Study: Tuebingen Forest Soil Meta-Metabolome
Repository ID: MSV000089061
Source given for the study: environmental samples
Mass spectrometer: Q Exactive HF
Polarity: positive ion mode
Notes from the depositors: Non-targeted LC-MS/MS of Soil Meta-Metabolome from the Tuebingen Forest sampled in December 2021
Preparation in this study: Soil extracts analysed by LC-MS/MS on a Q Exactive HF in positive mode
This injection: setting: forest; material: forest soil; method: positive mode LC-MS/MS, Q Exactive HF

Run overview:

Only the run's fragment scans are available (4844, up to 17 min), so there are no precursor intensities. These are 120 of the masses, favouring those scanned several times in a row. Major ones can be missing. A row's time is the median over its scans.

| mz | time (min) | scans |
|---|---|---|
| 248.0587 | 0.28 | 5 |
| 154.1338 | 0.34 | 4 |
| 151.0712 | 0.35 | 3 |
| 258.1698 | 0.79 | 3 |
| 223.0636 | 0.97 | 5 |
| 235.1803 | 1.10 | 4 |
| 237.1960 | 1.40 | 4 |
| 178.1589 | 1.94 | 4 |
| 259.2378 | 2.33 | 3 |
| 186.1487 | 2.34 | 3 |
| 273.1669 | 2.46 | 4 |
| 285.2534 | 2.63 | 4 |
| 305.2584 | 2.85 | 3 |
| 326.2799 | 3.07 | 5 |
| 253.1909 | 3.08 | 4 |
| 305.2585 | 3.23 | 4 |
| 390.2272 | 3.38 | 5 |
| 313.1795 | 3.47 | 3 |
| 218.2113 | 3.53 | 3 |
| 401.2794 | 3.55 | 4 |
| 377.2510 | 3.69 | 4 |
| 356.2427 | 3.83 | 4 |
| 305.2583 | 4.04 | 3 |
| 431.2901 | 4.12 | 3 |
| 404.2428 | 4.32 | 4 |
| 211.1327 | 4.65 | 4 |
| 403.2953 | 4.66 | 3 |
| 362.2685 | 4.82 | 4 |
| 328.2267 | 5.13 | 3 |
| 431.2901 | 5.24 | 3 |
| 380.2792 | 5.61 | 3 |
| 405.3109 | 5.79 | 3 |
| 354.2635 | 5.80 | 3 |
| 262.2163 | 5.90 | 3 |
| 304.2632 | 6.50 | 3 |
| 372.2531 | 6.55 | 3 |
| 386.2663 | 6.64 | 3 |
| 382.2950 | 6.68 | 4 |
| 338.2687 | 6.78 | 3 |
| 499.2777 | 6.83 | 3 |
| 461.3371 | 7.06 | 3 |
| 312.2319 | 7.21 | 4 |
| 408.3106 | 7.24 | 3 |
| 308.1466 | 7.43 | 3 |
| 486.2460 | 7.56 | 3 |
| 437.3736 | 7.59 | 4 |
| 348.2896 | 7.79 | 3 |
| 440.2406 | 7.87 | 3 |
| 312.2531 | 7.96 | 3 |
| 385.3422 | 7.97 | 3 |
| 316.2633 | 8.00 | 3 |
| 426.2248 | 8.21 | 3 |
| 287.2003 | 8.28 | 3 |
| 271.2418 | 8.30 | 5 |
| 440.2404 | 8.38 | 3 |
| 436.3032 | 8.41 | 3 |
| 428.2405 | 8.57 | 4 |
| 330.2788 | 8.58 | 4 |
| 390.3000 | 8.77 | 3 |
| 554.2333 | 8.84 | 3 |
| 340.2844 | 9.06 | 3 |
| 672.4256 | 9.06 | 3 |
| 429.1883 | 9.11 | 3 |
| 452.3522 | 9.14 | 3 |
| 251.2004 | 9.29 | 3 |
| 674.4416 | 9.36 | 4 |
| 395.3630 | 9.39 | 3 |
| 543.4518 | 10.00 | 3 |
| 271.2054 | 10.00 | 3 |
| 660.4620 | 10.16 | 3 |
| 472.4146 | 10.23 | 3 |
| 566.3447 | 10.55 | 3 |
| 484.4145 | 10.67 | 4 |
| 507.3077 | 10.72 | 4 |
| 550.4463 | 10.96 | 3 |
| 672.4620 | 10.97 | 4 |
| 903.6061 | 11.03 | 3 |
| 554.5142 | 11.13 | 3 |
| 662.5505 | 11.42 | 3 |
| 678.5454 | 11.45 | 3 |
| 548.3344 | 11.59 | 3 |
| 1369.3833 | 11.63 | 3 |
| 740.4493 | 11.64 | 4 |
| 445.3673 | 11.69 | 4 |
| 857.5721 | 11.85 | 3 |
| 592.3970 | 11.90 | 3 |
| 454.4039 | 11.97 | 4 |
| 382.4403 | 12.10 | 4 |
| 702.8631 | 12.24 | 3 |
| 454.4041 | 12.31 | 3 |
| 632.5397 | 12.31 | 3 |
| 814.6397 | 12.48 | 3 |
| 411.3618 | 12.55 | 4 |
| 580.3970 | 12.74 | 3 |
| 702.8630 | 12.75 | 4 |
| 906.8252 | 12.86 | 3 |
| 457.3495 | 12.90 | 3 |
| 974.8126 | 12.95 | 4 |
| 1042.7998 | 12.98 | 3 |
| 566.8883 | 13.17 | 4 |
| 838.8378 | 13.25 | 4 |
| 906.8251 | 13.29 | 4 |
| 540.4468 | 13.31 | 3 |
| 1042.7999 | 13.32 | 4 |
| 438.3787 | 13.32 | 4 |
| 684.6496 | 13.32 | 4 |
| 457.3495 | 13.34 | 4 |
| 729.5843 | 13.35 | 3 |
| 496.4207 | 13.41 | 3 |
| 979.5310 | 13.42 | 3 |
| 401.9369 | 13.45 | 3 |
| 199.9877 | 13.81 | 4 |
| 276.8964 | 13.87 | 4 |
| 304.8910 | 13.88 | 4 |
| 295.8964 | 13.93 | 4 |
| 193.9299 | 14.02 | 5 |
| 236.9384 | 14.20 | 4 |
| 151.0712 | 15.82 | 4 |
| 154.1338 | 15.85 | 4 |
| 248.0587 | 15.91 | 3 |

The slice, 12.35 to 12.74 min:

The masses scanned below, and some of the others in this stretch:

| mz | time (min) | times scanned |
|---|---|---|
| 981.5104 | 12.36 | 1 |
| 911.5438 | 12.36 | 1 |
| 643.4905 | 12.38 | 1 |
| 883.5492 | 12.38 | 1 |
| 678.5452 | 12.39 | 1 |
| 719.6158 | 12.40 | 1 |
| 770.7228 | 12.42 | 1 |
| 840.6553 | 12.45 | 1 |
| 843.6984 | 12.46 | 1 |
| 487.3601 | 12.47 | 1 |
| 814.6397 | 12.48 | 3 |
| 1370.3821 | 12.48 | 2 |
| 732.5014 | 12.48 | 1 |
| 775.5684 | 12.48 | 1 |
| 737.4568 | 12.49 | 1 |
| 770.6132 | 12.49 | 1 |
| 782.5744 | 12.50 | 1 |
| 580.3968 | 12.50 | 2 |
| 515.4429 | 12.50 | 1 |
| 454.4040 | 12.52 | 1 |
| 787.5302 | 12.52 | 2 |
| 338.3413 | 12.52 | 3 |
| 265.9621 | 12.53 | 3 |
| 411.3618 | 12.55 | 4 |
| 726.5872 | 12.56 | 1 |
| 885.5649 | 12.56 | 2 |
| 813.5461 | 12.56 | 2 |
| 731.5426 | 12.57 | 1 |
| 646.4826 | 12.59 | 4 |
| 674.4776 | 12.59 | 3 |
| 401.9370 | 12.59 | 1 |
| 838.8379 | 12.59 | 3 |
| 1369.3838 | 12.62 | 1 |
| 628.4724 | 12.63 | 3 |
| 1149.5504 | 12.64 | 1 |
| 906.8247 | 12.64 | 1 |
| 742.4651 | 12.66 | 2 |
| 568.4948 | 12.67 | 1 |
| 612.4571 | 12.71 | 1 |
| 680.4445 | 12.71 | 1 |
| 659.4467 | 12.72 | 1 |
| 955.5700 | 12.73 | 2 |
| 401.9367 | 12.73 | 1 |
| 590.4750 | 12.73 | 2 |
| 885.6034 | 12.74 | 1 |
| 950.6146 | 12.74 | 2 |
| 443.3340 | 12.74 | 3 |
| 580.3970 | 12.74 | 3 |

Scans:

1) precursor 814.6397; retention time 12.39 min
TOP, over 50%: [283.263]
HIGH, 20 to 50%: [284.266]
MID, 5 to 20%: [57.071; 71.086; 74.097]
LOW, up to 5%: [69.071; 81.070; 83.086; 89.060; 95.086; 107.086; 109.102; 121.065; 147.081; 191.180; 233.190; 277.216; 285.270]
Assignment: Likely CCCCCCCCCCCCCCCC(=O)OCCOCCOCCOCCOCCOCCOCCOCCOc1ccc(CCCCCCCC)cc1 or a close isomer (C46H84O10, [M+NH4]+). Confidence 0.71.
Assigned peaks: 57.071: C4H9+; 71.086: C5H11+; 95.086: C7H11+; 283.263: C18H35O2+

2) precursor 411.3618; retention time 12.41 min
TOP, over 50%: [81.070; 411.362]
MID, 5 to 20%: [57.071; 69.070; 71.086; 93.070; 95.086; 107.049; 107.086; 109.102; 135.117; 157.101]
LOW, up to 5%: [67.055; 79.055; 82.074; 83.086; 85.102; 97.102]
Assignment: C29H47O+; most likely C29H46O as [M+H]+. No structure assigned. Confidence 0.80.
Assigned peaks: 57.071: C4H9+; 67.055: C5H7+; 69.070: C5H9+; 71.086: C5H11+; 79.055: C6H7+; 81.070: C6H9+; 83.086: C6H11+; 85.102: C6H13+; 93.070: C7H9+; 95.086: C7H11+; 97.102: C7H13+; 107.049: C7H7O+; 107.086: C8H11+; 109.102: C8H13+; 157.101: C12H13+; 411.362: C29H47O+ precursor
Chance of each structure: Stigmasta-3,5-dien-7-one, CCC(CCC(C)C1CCC2C3C(=O)C=C4C=CCCC4(C)C3CCC12C)C(C)C as [M+H]+, p=32%; CCC(CCC(C)C1CCC2C3C(=O)C=C4CC(O)CCC4(C)C3CCC12C)C(C)C as [M+H-H2O]+, p=6%; Stigmasta-4,6-dien-3-one, CCC(CCC(C)C1CCC2C3C=CC4=CC(=O)CCC4(C)C3CCC12C)C(C)C as [M+H]+, p=4%; something else, p=58%

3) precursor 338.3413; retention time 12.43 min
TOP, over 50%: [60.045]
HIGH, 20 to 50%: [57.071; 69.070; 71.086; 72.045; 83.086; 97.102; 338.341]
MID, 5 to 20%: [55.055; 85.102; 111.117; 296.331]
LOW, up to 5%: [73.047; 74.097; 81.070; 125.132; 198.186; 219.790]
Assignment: C22H44NO+; most likely C22H43NO as [M+H]+. No structure assigned. Confidence 0.90.
Assigned peaks: 55.055: C4H7+; 57.071: C4H9+; 60.045: C2H6NO+; 69.070: C5H9+; 71.086: C5H11+; 72.045: C3H6NO+; 74.097: C4H12N+; 83.086: C6H11+; 85.102: C6H13+; 97.102: C7H13+; 111.117: C8H15+; 125.132: C9H17+; 296.331: C20H42N+ (loss of C2H2O); 338.341: C22H44NO+ precursor
Chance of each structure for C22H43NO [M+H]+: N-[(E,7R,11R)-3,7,11,15-tetramethylhexadec-2-enyl]acetamide, CC(=O)NCC=C(C)CCCC(C)CCCC(C)CCCC(C)C, p=28%; CCCCCCCCC=CCCCCCCCCCCNC(C)=O (in silico), p=8%; something else, p=64%

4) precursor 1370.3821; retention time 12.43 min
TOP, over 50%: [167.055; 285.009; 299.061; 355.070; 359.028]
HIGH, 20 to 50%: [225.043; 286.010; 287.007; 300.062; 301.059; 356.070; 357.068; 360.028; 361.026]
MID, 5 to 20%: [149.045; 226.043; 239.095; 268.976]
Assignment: Likely siloxane background ion. Confidence 0.95.

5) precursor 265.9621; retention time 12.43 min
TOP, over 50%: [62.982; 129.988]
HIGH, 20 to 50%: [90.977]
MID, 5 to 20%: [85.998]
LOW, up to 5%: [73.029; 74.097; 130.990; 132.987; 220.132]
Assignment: Likely inorganic or metal-containing ion. Confidence 0.80.

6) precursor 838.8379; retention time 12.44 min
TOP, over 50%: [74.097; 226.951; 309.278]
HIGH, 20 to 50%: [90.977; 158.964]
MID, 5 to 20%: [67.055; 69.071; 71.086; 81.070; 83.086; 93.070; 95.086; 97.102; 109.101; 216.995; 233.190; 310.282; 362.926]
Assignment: Small ions: 109.101 C8H13+, 97.102 C7H13+, 95.086 C7H11+, 93.070 C7H9+, 83.086 C6H11+, 81.070 C6H9+, 67.055 C5H7+.

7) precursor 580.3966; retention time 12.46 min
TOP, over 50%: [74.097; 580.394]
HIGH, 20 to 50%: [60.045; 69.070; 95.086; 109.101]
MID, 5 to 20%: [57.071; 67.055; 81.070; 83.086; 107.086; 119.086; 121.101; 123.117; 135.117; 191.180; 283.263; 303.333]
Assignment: Small ions: 119.086 C9H11+, 109.101 C8H13+, 107.086 C8H11+, 95.086 C7H11+, 83.086 C6H11+, 67.055 C5H7+.

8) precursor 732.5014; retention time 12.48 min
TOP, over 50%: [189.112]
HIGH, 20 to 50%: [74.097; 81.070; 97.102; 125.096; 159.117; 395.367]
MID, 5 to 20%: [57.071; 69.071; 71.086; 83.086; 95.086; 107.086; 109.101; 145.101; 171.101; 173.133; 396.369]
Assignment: Small ions: 171.101 C9H15O3+, 125.096 C8H13O+, 109.101 C8H13+, 107.086 C8H11+, 97.102 C7H13+, 95.086 C7H11+, 81.070 C6H9+.

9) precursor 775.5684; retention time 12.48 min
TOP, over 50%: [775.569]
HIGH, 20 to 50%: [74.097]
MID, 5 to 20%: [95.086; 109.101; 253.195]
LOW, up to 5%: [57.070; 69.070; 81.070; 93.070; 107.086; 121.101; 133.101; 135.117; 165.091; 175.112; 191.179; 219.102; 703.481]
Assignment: Ion formula probably C41H84KO10+. Another ion of the same compound would help confirm this.

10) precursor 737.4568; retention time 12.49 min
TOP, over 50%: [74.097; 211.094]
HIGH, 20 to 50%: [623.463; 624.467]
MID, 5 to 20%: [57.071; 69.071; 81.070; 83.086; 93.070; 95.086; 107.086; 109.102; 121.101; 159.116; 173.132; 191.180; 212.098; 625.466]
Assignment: Small ions: 107.086 C8H11+, 95.086 C7H11+, 93.070 C7H9+, 83.086 C6H11+, 81.070 C6H9+.

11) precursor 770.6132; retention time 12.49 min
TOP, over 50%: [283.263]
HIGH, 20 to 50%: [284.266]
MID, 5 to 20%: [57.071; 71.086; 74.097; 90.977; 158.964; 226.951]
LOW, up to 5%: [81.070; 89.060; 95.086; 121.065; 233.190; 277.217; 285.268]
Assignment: Tentatively CCCCCCCCCCCCCCCC(=O)OCCOCCOCCOCCOCCOCCOCCOc1ccc(CCCCCCCC)cc1 or a related isomer (C44H80O9, [M+NH4]+). Confidence 0.52.
Assigned peaks: 57.071: C4H9+; 71.086: C5H11+; 283.263: C18H35O2+
Chance of each structure for C44H80O9 [M+NH4]+: CCCCCCCCCCCCCCCC(=O)OCCOCCOCCOCCOCCOCCOCCOc1ccc(CCCCCCCC)cc1, p=42%; CCCCCCCCCCCCCCCC(=O)OCCOCCOCCOCCOCCOCCOCCOc1ccc(C(C)(C)CC(C)(C)C)cc1 (in silico), p=3%; something else, p=55%

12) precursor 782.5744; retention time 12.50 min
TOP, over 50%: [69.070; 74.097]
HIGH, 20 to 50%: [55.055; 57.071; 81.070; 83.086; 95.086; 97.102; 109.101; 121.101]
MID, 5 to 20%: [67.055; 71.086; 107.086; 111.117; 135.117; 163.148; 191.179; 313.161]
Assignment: Small ions: 163.148 C12H19+, 111.117 C8H15+, 109.101 C8H13+, 107.086 C8H11+, 97.102 C7H13+, 95.086 C7H11+, 83.086 C6H11+, 81.070 C6H9+.

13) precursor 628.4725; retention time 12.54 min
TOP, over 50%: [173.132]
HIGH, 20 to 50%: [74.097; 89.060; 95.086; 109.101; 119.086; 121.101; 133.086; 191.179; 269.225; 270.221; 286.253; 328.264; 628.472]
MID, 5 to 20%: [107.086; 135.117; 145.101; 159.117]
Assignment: Ion formula probably C42H62NO3+. Another ion of the same compound would help confirm this. Confidence 0.87.
Assigned peaks: 74.097: C4H12N+; 95.086: C7H11+; 107.086: C8H11+; 109.101: C8H13+; 119.086: C9H11+; 191.179: C14H23+; 269.225: C20H29+; 270.221: C19H28N+; 286.253: C20H32N+; 328.264: C22H34NO+; 628.472: C42H62NO3+ precursor

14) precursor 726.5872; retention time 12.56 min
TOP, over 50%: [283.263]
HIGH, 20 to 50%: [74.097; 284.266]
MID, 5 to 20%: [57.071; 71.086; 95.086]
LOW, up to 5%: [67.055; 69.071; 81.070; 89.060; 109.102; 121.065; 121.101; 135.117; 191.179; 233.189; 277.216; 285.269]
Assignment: Ion formula C42H80NO8+; adduct and structure open. Confidence 1.00.
Assigned peaks: 57.071: C4H9+; 71.086: C5H11+; 81.070: C6H9+; 95.086: C7H11+; 283.263: C18H35O2+

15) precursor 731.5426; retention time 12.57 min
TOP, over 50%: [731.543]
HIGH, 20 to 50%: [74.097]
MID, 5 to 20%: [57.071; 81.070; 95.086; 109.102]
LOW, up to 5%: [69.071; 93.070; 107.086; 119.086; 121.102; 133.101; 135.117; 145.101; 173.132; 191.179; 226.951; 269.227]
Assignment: Ion formula C42H76NaO8+; adduct and structure open. Another ion of the same compound would help confirm this. Confidence 0.98.
Assigned peaks: 57.071: C4H9+; 69.071: C5H9+; 81.070: C6H9+; 93.070: C7H9+; 95.086: C7H11+; 107.086: C8H11+; 109.102: C8H13+; 119.086: C9H11+; 191.179: C14H23+; 269.227: C20H29+; 731.543: C42H76NaO8+ precursor

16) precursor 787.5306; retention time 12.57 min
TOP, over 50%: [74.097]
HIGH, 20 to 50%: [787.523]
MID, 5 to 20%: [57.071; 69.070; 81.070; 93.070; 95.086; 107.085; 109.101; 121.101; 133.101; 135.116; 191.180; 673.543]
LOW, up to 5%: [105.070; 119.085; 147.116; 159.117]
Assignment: Small ions: 109.101 C8H13+, 107.085 C8H11+, 95.086 C7H11+, 93.070 C7H9+, 81.070 C6H9+, 69.070 C5H9+.

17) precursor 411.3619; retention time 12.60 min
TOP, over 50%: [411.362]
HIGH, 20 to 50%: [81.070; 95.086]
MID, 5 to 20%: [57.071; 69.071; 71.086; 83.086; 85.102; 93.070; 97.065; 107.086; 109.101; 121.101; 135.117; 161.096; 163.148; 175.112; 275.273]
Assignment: C29H47O+; most likely C29H46O as [M+H]+. No structure assigned. Confidence 0.71. Class: Steroids and steroid derivatives.
Assigned peaks: 57.071: C4H9+; 69.071: C5H9+; 71.086: C5H11+; 81.070: C6H9+; 83.086: C6H11+; 85.102: C6H13+; 93.070: C7H9+; 95.086: C7H11+; 97.065: C6H9O+; 107.086: C8H11+; 109.101: C8H13+; 161.096: C11H13O+; 163.148: C12H19+; 175.112: C12H15O+; 275.273: C20H35+ (loss of C9H12O); 411.362: C29H47O+ precursor
Chance of each structure for C29H46O [M+H]+: Stigmasta-4,6-dien-3-one, CCC(CCC(C)C1CCC2C3C=CC4=CC(=O)CCC4(C)C3CCC12C)C(C)C, p=28%; Stigmasta-3,5-dien-7-one, CCC(CCC(C)C1CCC2C3C(=O)C=C4C=CCCC4(C)C3CCC12C)C(C)C, p=8%; 2,4-Methylene cholesterol, C=C1CC2(C)C(=CCC3C2CCC2(C)C(C(C)CCCC(C)C)CCC32)C(=C)C1O, p=3%; something else, p=61%

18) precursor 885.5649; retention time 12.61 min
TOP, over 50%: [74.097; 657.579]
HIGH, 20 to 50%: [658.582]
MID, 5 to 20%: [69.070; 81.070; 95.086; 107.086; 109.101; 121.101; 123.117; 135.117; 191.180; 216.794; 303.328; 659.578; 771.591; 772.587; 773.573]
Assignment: Small ions: 109.101 C8H13+, 107.086 C8H11+, 81.070 C6H9+.

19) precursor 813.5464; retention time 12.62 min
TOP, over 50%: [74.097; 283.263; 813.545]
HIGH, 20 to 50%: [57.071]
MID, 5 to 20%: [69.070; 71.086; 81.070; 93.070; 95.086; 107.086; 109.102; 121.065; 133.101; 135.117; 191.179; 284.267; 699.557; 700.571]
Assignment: Small ions: 121.065 C8H9O+, 109.102 C8H13+, 107.086 C8H11+, 95.086 C7H11+, 93.070 C7H9+, 81.070 C6H9+, 71.086 C5H11+.

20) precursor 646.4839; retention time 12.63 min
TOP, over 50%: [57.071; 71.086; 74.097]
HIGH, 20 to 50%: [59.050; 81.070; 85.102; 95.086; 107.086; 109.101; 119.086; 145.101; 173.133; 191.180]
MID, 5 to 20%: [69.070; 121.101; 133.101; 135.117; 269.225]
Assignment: Ion formula probably C42H64NO4+. This scan alone may not settle the call. Confidence 0.86.
Assigned peaks: 57.071: C4H9+; 59.050: C3H7O+; 69.070: C5H9+; 71.086: C5H11+; 81.070: C6H9+; 85.102: C6H13+; 95.086: C7H11+; 107.086: C8H11+; 109.101: C8H13+; 119.086: C9H11+; 191.180: C14H23+

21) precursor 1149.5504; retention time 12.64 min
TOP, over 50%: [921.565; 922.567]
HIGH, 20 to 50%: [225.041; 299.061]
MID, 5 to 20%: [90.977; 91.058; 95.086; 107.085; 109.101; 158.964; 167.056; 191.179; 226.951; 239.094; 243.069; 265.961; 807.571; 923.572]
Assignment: Small ions: 109.101 C8H13+, 107.085 C8H11+, 95.086 C7H11+.

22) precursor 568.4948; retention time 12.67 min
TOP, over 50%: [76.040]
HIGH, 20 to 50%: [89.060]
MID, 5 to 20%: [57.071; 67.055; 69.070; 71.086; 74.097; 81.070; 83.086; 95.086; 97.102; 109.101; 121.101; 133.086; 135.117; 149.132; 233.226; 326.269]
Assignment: C34H66NO5+; most likely C34H65NO5 as [M+H]+. No structure assigned. Confidence 0.95.
Assigned peaks: 57.071: C4H9+; 67.055: C5H7+; 69.070: C5H9+; 71.086: C5H11+; 74.097: C4H12N+; 76.040: C2H6NO2+; 81.070: C6H9+; 83.086: C6H11+; 95.086: C7H11+; 97.102: C7H13+; 109.101: C8H13+; 149.132: C11H17+; 233.226: C17H29+; 326.269: C19H36NO3+
Chance of each structure for C34H65NO5 [M+H]+: CC(C)CCCCCCCCCCCC(=O)OC(CCCCCCCCCCCC(C)C)CC(=O)NCC(=O)O, p=48%; something else, p=52%

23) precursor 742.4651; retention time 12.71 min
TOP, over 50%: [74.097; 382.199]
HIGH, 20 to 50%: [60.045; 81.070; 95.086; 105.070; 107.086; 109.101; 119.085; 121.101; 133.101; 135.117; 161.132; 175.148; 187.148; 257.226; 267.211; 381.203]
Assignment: Small ions: 161.132 C12H17+, 119.085 C9H11+, 109.101 C8H13+, 107.086 C8H11+, 105.070 C8H9+, 95.086 C7H11+.

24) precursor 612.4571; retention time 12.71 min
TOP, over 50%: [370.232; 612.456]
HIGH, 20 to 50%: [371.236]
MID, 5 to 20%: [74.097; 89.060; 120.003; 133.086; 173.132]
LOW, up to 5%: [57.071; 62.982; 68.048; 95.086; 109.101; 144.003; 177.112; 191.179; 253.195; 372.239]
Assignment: Appears at about the same time as scan 22, and together they fit one molecule, C34H65NO5, as [M+H]+ there and [M+2Na-H]+ here. Without that clue: Small ions: 89.060 C4H9O2+. Often a marker: 89.060 (polyethylene glycol unit); isomers are possible.

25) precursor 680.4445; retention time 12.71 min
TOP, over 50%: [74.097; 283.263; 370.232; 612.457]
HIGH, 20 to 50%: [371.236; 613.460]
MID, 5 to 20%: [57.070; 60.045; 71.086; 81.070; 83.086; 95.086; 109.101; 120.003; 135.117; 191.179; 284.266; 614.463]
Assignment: Small ions: 109.101 C8H13+, 95.086 C7H11+, 83.086 C6H11+, 81.070 C6H9+.

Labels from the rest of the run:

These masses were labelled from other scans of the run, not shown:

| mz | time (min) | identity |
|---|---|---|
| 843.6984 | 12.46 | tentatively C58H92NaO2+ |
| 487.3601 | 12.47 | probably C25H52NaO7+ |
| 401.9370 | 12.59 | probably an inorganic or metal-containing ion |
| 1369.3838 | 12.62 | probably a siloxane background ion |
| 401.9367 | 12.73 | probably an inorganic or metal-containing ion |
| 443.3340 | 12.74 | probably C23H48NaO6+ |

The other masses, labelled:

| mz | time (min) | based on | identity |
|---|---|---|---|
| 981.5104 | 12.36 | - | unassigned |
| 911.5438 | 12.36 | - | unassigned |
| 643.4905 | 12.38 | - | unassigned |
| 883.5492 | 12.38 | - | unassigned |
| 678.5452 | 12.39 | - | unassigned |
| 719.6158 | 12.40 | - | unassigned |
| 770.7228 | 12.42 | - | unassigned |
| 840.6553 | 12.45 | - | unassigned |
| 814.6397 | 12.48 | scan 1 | likely CCCCCCCCCCCCCCCC(=O)OCCOCCOCCOCCOCCOCCOCCOCCOc1ccc(CCCCCCCC)cc1 or an isomer, C46H84O10 [M+NH4]+, usually a lab contaminant |
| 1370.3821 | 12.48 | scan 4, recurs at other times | probably a siloxane background ion (perhaps background, or a peak's tail) |
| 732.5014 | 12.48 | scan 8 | unassigned |
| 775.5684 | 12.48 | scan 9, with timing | tentatively C41H84KO10+, though it may just be [M+Na]+ of the molecule that gives 770.6132 (C44H80O9), usually a lab contaminant |
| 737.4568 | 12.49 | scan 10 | unassigned |
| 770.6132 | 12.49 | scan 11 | tentatively CCCCCCCCCCCCCCCC(=O)OCCOCCOCCOCCOCCOCCOCCOc1ccc(CCCCCCCC)cc1 or an isomer, C44H80O9 [M+NH4]+, usually a lab contaminant |
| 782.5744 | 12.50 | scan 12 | unassigned |
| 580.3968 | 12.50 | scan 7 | unassigned |
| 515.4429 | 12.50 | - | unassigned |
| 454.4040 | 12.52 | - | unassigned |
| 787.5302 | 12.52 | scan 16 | unassigned |
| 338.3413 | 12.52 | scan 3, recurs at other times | probably C22H43NO [M+H]+ (perhaps background, or a peak's tail) |
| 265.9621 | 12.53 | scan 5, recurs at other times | probably an inorganic or metal-containing ion (perhaps background, or a peak's tail) |
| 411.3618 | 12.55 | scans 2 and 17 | probably C29H46O [M+H]+ |
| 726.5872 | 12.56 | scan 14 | C42H80NO8+ |
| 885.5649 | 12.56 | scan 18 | unassigned |
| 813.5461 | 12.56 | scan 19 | unassigned |
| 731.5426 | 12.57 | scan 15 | probably C42H76NaO8+ |
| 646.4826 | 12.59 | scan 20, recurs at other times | tentatively C42H64NO4+ (perhaps background, or a peak's tail) |
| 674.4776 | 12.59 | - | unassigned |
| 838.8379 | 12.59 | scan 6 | unassigned |
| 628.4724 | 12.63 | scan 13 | tentatively C42H62NO3+ |
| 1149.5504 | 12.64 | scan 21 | unassigned |
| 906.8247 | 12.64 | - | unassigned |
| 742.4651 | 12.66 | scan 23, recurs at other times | unassigned (perhaps background, or a peak's tail) |
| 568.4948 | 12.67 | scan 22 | probably C34H65NO5 [M+H]+ |
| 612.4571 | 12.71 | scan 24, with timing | probably [M+2Na-H]+ of the molecule that gives 568.4948 (C34H65NO5) |
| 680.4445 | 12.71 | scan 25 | unassigned |
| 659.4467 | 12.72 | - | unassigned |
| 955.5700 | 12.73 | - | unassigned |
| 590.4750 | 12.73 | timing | probably [M+Na]+ of the molecule that gives 568.4948 (C34H65NO5) |
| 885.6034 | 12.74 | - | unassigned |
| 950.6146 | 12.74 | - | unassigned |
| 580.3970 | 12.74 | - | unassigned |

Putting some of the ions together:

- At 12.67 min, 3 masses probably come from one molecule, C34H65NO5: 568.4948 [M+H]+, 590.4750 [M+Na]+ and 612.4571 [M+2Na-H]+.